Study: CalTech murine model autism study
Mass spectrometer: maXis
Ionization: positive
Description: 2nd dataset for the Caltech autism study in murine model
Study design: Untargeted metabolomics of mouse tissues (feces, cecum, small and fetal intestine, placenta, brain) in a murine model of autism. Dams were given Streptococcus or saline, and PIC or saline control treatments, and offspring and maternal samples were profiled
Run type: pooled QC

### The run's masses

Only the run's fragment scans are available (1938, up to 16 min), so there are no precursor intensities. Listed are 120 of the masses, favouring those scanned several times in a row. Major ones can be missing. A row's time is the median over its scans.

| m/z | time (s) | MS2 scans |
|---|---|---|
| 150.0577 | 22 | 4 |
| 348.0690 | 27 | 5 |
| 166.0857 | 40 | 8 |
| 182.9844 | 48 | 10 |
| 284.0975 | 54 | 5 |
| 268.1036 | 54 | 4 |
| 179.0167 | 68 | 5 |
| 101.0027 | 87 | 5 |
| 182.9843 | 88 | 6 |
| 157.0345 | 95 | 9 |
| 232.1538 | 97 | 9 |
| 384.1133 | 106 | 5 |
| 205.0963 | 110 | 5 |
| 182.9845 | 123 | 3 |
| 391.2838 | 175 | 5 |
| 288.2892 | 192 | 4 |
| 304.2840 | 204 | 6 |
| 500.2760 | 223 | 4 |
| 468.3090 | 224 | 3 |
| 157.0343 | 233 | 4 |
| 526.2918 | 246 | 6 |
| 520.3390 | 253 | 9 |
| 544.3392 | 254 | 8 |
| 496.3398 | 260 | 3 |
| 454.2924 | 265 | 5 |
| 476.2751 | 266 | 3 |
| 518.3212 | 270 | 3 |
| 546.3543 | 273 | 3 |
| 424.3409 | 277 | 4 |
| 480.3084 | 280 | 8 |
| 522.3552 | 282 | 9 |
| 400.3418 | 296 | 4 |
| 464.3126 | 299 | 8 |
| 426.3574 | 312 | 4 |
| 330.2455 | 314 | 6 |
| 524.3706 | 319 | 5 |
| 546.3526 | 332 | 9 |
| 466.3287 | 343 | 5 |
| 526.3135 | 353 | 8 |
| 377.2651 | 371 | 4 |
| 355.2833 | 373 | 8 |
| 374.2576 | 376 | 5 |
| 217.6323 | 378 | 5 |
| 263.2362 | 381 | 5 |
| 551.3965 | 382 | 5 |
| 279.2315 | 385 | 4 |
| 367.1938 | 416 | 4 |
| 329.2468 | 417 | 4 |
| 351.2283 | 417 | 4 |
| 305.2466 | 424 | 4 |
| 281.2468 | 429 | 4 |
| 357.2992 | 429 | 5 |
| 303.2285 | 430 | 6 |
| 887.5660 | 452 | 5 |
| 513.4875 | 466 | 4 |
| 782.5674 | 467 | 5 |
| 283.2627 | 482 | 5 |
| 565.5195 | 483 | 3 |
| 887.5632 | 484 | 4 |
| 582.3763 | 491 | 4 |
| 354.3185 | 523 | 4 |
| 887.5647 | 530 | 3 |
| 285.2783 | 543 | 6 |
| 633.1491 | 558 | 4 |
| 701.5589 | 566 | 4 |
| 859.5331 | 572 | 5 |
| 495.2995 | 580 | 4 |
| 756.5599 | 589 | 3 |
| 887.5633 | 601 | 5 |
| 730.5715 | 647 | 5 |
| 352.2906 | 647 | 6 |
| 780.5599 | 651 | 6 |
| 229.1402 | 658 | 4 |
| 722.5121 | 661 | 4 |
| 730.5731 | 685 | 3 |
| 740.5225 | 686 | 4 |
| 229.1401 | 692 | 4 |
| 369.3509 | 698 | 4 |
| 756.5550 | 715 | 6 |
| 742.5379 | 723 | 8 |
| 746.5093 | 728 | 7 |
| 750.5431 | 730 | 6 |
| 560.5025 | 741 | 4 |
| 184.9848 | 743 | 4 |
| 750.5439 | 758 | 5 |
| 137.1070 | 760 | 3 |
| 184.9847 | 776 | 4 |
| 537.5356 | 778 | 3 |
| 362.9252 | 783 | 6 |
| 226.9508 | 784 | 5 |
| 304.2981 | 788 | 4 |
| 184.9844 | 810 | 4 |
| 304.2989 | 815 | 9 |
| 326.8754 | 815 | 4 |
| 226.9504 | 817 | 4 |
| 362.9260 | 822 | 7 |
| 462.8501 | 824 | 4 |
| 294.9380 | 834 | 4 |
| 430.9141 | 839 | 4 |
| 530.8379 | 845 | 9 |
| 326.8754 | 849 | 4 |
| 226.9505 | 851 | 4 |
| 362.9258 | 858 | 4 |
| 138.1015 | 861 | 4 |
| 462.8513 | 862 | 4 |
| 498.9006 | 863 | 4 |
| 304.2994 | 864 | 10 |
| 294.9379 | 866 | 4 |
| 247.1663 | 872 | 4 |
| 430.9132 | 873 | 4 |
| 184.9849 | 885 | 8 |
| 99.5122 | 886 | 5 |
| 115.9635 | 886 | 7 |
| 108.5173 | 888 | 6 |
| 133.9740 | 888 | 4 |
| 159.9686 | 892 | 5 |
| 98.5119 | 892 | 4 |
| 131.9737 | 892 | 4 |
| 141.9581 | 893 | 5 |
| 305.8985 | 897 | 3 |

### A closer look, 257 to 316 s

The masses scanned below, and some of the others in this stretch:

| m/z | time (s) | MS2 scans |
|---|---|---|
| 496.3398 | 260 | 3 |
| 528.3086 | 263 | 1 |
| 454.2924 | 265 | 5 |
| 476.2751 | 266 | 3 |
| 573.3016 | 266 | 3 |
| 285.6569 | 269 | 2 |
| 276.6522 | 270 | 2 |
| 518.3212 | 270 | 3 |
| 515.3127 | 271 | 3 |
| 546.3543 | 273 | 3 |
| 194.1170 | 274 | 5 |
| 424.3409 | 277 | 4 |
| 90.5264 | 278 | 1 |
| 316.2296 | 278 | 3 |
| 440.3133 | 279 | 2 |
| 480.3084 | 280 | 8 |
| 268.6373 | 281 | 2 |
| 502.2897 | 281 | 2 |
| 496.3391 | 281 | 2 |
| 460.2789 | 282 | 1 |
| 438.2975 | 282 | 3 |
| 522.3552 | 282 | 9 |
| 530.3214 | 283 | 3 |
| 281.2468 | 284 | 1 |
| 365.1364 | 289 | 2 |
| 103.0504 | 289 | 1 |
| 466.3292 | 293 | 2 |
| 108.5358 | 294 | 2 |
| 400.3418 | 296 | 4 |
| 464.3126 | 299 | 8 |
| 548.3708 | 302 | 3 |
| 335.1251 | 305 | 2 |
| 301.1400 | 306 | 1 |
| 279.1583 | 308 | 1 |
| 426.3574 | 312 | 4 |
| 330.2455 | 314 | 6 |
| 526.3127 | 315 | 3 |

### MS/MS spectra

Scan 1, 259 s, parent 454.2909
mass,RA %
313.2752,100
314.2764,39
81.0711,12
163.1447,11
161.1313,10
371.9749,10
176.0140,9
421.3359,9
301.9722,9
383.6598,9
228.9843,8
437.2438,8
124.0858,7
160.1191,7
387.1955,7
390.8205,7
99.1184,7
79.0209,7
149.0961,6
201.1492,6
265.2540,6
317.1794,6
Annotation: Level 3: LPE 16:0 | C21H44NO7P | [M+H]+.
Peaks: 149.0961 C10H13O+; 161.1313 C12H17+; 201.1492 C11H21O3+; 265.2540 C18H33O+; 313.2752 C19H37O3+

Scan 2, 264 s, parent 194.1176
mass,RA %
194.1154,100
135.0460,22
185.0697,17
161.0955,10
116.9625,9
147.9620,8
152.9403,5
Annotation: Ion formula probably C11H16NO2+.

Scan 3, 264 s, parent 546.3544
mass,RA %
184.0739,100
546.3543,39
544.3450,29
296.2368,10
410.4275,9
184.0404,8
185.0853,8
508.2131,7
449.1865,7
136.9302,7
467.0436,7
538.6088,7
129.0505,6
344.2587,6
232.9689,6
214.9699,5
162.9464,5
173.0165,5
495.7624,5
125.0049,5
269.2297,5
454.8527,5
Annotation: C28H53NO7P+; most likely C28H52NO7P as [M+H]+. No structure assigned.
Peaks: 184.0404 C11H6NO2+; 546.3543 C28H53NO7P+ precursor

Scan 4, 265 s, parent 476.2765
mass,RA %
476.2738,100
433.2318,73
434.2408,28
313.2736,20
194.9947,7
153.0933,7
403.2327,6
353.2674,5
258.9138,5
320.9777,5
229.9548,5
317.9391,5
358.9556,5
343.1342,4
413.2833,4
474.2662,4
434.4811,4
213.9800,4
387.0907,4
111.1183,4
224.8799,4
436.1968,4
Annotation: Appears at about the same time as scan 1, and the two masses fit one molecule, C21H44NO7P, as [M+H]+ there and [M+Na]+ here. Probably LPE 16:0, C21H44NO7P, as [M+Na]+.
Peaks: 313.2736 C19H37O3+; 353.2674 C19H38NaO4+; 433.2318 C19H39NaO7P+ (C2H5N lost); 476.2738 C21H44NNaO7P+ precursor

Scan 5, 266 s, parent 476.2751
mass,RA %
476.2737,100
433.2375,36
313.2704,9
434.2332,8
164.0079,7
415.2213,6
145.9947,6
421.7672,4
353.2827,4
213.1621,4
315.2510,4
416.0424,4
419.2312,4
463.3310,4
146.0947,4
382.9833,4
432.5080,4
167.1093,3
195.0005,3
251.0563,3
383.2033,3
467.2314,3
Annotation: Elutes with scan 1, and together they fit one molecule, C21H44NO7P, as [M+H]+ there and [M+Na]+ here. That would make the ion C21H44NNaO7P+.

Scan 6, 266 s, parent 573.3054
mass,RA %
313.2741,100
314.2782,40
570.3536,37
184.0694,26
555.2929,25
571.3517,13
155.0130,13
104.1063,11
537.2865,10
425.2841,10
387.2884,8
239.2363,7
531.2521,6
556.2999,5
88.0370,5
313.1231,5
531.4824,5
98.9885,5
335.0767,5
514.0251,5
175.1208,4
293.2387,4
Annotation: A weak lead: LPI 16:0, C25H49O12P, [M+H]+. This scan alone may not settle the call.
Peaks: 239.2363 C16H31O+; 313.2741 C19H37O3+; 425.2841 C24H42O4P+; 531.2521 C22H44O12P+ (C3H6 lost); 555.2929 C25H48O11P+ (H2O lost)

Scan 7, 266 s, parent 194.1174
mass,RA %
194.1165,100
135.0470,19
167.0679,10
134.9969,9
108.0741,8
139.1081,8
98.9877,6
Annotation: Ion formula probably C11H16NO2+.

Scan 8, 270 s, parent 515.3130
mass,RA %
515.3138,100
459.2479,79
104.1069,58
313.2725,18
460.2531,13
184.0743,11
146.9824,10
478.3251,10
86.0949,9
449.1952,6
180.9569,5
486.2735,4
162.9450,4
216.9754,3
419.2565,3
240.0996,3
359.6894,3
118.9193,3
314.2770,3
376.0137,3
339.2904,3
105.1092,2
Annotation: Losses from the precursor: C4H8 to 459.2479. Fragments with one fitting formula: 104.1069 C5H14NO+, 86.0949 C5H12N+.

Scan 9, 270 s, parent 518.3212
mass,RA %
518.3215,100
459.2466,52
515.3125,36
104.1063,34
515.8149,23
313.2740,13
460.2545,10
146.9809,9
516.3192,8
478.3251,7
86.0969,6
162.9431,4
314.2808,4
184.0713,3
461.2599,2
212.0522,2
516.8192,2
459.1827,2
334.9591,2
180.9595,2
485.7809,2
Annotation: Probably LPC 16:0, C24H50NO7P, as [M+Na]+.
Peaks: 86.0969 C5H12N+; 104.1063 C5H14NO+; 146.9809 C2H5NaO4P+; 313.2740 C19H37O3+; 459.2466 C21H41NaO7P+ (C3H9N lost); 518.3215 C24H50NNaO7P+ precursor

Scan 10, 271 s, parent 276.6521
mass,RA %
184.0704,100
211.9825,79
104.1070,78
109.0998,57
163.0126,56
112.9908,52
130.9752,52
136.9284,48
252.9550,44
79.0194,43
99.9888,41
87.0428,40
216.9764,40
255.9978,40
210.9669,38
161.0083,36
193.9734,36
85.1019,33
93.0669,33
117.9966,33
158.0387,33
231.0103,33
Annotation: No confident match or formula.

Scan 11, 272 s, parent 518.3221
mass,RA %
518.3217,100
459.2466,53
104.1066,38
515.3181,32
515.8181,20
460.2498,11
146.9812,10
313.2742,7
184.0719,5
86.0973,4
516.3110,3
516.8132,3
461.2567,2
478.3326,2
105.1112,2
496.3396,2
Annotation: Probably LPC 16:0, C24H50NO7P, as [M+Na]+.
Peaks: 86.0973 C5H12N+; 104.1066 C5H14NO+; 146.9812 C2H5NaO4P+; 313.2742 C19H37O3+; 459.2466 C21H41NaO7P+ (C3H9N lost); 518.3217 C24H50NNaO7P+ precursor

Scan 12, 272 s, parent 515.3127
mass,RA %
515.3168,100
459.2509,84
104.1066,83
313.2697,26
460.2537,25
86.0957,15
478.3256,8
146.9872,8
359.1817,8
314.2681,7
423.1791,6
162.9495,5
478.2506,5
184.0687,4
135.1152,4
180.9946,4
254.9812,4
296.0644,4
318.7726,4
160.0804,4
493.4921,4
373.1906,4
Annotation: Losses from the precursor: C4H8 to 459.2509. Fragments with one fitting formula: 104.1066 C5H14NO+, 86.0957 C5H12N+.

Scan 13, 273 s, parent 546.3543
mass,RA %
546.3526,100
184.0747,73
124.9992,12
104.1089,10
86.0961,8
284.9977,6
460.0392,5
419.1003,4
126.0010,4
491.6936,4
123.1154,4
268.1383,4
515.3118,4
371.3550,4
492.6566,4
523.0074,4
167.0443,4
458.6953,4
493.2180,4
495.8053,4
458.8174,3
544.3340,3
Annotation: C28H53NO7P+; most likely C28H52NO7P as [M+H]+. No structure assigned.
Peaks: 86.0961 C5H12N+; 123.1154 C9H15+; 124.9992 C2H6O4P+; 184.0747 C12H10NO+; 515.3118 C27H48O7P+ (CH5N lost); 546.3526 C28H53NO7P+ precursor

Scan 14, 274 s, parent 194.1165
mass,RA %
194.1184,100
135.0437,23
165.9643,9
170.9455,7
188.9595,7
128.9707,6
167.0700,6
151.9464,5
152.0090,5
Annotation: Ion formula probably C11H16NO2+.

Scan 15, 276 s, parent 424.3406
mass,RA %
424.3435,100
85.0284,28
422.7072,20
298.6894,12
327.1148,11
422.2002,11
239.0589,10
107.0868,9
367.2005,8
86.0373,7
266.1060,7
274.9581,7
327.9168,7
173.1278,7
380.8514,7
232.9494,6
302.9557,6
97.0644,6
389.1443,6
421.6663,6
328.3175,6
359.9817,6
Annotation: Ion formula C25H46NO4+; adduct and structure open. This scan alone may not settle the call.

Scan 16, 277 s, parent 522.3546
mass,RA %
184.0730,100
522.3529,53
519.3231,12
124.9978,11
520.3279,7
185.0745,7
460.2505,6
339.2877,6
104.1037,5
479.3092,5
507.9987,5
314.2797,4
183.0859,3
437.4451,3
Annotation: Ion formula C26H53NO7P+; adduct and structure open. Class: Glycerophospholipids. This scan alone may not settle the call.
Peaks: 184.0730 C5H15NO4P+; 339.2877 C21H39O3+; 479.3092 C24H48O7P+ (C2H5N lost); 522.3529 C26H53NO7P+ precursor

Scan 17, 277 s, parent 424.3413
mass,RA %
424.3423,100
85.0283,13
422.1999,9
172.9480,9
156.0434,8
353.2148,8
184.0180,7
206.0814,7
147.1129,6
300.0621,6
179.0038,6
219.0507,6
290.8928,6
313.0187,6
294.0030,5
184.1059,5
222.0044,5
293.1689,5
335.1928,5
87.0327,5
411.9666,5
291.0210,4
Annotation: Ion formula probably C25H46NO4+. This scan alone may not settle the call.

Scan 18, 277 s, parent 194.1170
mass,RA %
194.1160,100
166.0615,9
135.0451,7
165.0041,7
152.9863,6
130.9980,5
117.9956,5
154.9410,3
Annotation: Ion formula probably C11H16NO2+.

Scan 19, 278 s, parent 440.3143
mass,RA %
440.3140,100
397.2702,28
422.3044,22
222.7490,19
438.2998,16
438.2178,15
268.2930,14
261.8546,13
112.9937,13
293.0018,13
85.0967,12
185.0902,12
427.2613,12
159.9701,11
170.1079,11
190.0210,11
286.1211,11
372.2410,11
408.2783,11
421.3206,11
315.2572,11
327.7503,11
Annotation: Ion formula probably C28H42NO3+. Much of the strong signal is not assigned to this ion.

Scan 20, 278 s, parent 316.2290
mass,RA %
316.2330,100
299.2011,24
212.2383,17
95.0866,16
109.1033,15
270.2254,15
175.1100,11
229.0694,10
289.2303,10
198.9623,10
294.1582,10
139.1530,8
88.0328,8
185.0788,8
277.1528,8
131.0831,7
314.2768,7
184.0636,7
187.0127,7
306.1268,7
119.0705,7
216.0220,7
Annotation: Ranked ion formulas (unconfirmed): C20H30NO2+, score 0.26. Losses from the precursor: NH3 to 299.2011. Fragments with one fitting formula: 95.0866 C7H11+.

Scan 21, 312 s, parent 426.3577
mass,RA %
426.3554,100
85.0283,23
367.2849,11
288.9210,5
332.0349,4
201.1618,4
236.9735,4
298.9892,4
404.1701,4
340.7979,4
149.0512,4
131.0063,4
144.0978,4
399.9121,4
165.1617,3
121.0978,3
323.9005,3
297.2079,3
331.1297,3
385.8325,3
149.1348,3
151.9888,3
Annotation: Ion formula probably C25H48NO4+.

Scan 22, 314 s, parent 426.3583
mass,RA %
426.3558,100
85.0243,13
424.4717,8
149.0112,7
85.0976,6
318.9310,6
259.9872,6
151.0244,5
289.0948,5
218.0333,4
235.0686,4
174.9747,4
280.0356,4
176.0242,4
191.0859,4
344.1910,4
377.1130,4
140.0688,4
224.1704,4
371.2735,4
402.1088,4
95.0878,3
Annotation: Ion formula C25H48NO4+; adduct and structure open. This scan alone may not settle the call.

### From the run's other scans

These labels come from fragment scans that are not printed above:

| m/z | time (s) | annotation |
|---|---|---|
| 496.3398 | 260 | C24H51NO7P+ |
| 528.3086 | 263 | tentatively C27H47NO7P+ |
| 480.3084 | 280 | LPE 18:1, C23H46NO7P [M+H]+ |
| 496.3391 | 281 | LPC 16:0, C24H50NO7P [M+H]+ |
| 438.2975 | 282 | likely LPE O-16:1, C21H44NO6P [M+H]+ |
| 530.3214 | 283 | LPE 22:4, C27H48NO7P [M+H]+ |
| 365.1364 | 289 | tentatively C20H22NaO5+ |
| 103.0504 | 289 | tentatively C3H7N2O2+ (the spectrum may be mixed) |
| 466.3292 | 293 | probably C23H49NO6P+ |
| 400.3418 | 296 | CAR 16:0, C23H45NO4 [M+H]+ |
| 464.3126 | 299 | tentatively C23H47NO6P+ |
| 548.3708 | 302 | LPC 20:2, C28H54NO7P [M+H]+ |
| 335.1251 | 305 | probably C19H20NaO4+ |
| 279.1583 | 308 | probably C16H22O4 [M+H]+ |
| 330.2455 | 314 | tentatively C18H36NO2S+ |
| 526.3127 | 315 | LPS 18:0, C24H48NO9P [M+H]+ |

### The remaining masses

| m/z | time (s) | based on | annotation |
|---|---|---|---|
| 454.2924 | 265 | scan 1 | LPE 16:0, C21H44NO7P [M+H]+ |
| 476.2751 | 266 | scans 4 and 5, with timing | probably [M+Na]+ of the molecule that gives 454.2924 (LPE 16:0) |
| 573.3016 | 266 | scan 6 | tentatively LPI 16:0, C25H49O12P [M+H]+ |
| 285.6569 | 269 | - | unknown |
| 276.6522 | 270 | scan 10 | unknown |
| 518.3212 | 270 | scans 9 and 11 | likely LPC 16:0, C24H50NO7P [M+Na]+ |
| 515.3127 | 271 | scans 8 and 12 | unknown |
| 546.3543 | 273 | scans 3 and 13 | probably C28H52NO7P [M+H]+ |
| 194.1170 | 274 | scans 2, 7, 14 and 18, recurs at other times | tentatively C11H16NO2+ (perhaps background, or a peak's tail) |
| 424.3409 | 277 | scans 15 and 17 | probably C25H46NO4+ |
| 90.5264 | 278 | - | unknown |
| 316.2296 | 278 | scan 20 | unknown |
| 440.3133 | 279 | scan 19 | tentatively C28H42NO3+ (the spectrum may be mixed) |
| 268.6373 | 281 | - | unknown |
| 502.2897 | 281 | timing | probably [M+Na]+ of the molecule that gives 480.3084 (LPE 18:1) |
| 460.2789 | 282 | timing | probably [M+Na]+ of the molecule that gives 438.2975 (likely LPE O-16:1) |
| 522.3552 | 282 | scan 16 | probably C26H53NO7P+ |
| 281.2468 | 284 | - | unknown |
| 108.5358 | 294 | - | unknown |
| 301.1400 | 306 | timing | probably [M+Na]+ of the molecule that gives 279.1583 (C16H22O4) |
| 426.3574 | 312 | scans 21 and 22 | tentatively C25H48NO4+ |

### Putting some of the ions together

- At 265 s, 2 masses probably come from one molecule, LPE 16:0 (C21H44NO7P): 454.2924 [M+H]+ and 476.2751 [M+Na]+.
- At 280 s, 2 masses probably come from one molecule, LPE 18:1 (C23H46NO7P): 480.3084 [M+H]+ and 502.2897 [M+Na]+.
- At 282 s, 2 masses probably come from one molecule, likely LPE O-16:1 (C21H44NO6P): 438.2975 [M+H]+ and 460.2789 [M+Na]+.
- At 308 s, 2 masses probably come from one molecule, C16H22O4: 279.1583 [M+H]+ and 301.1400 [M+Na]+.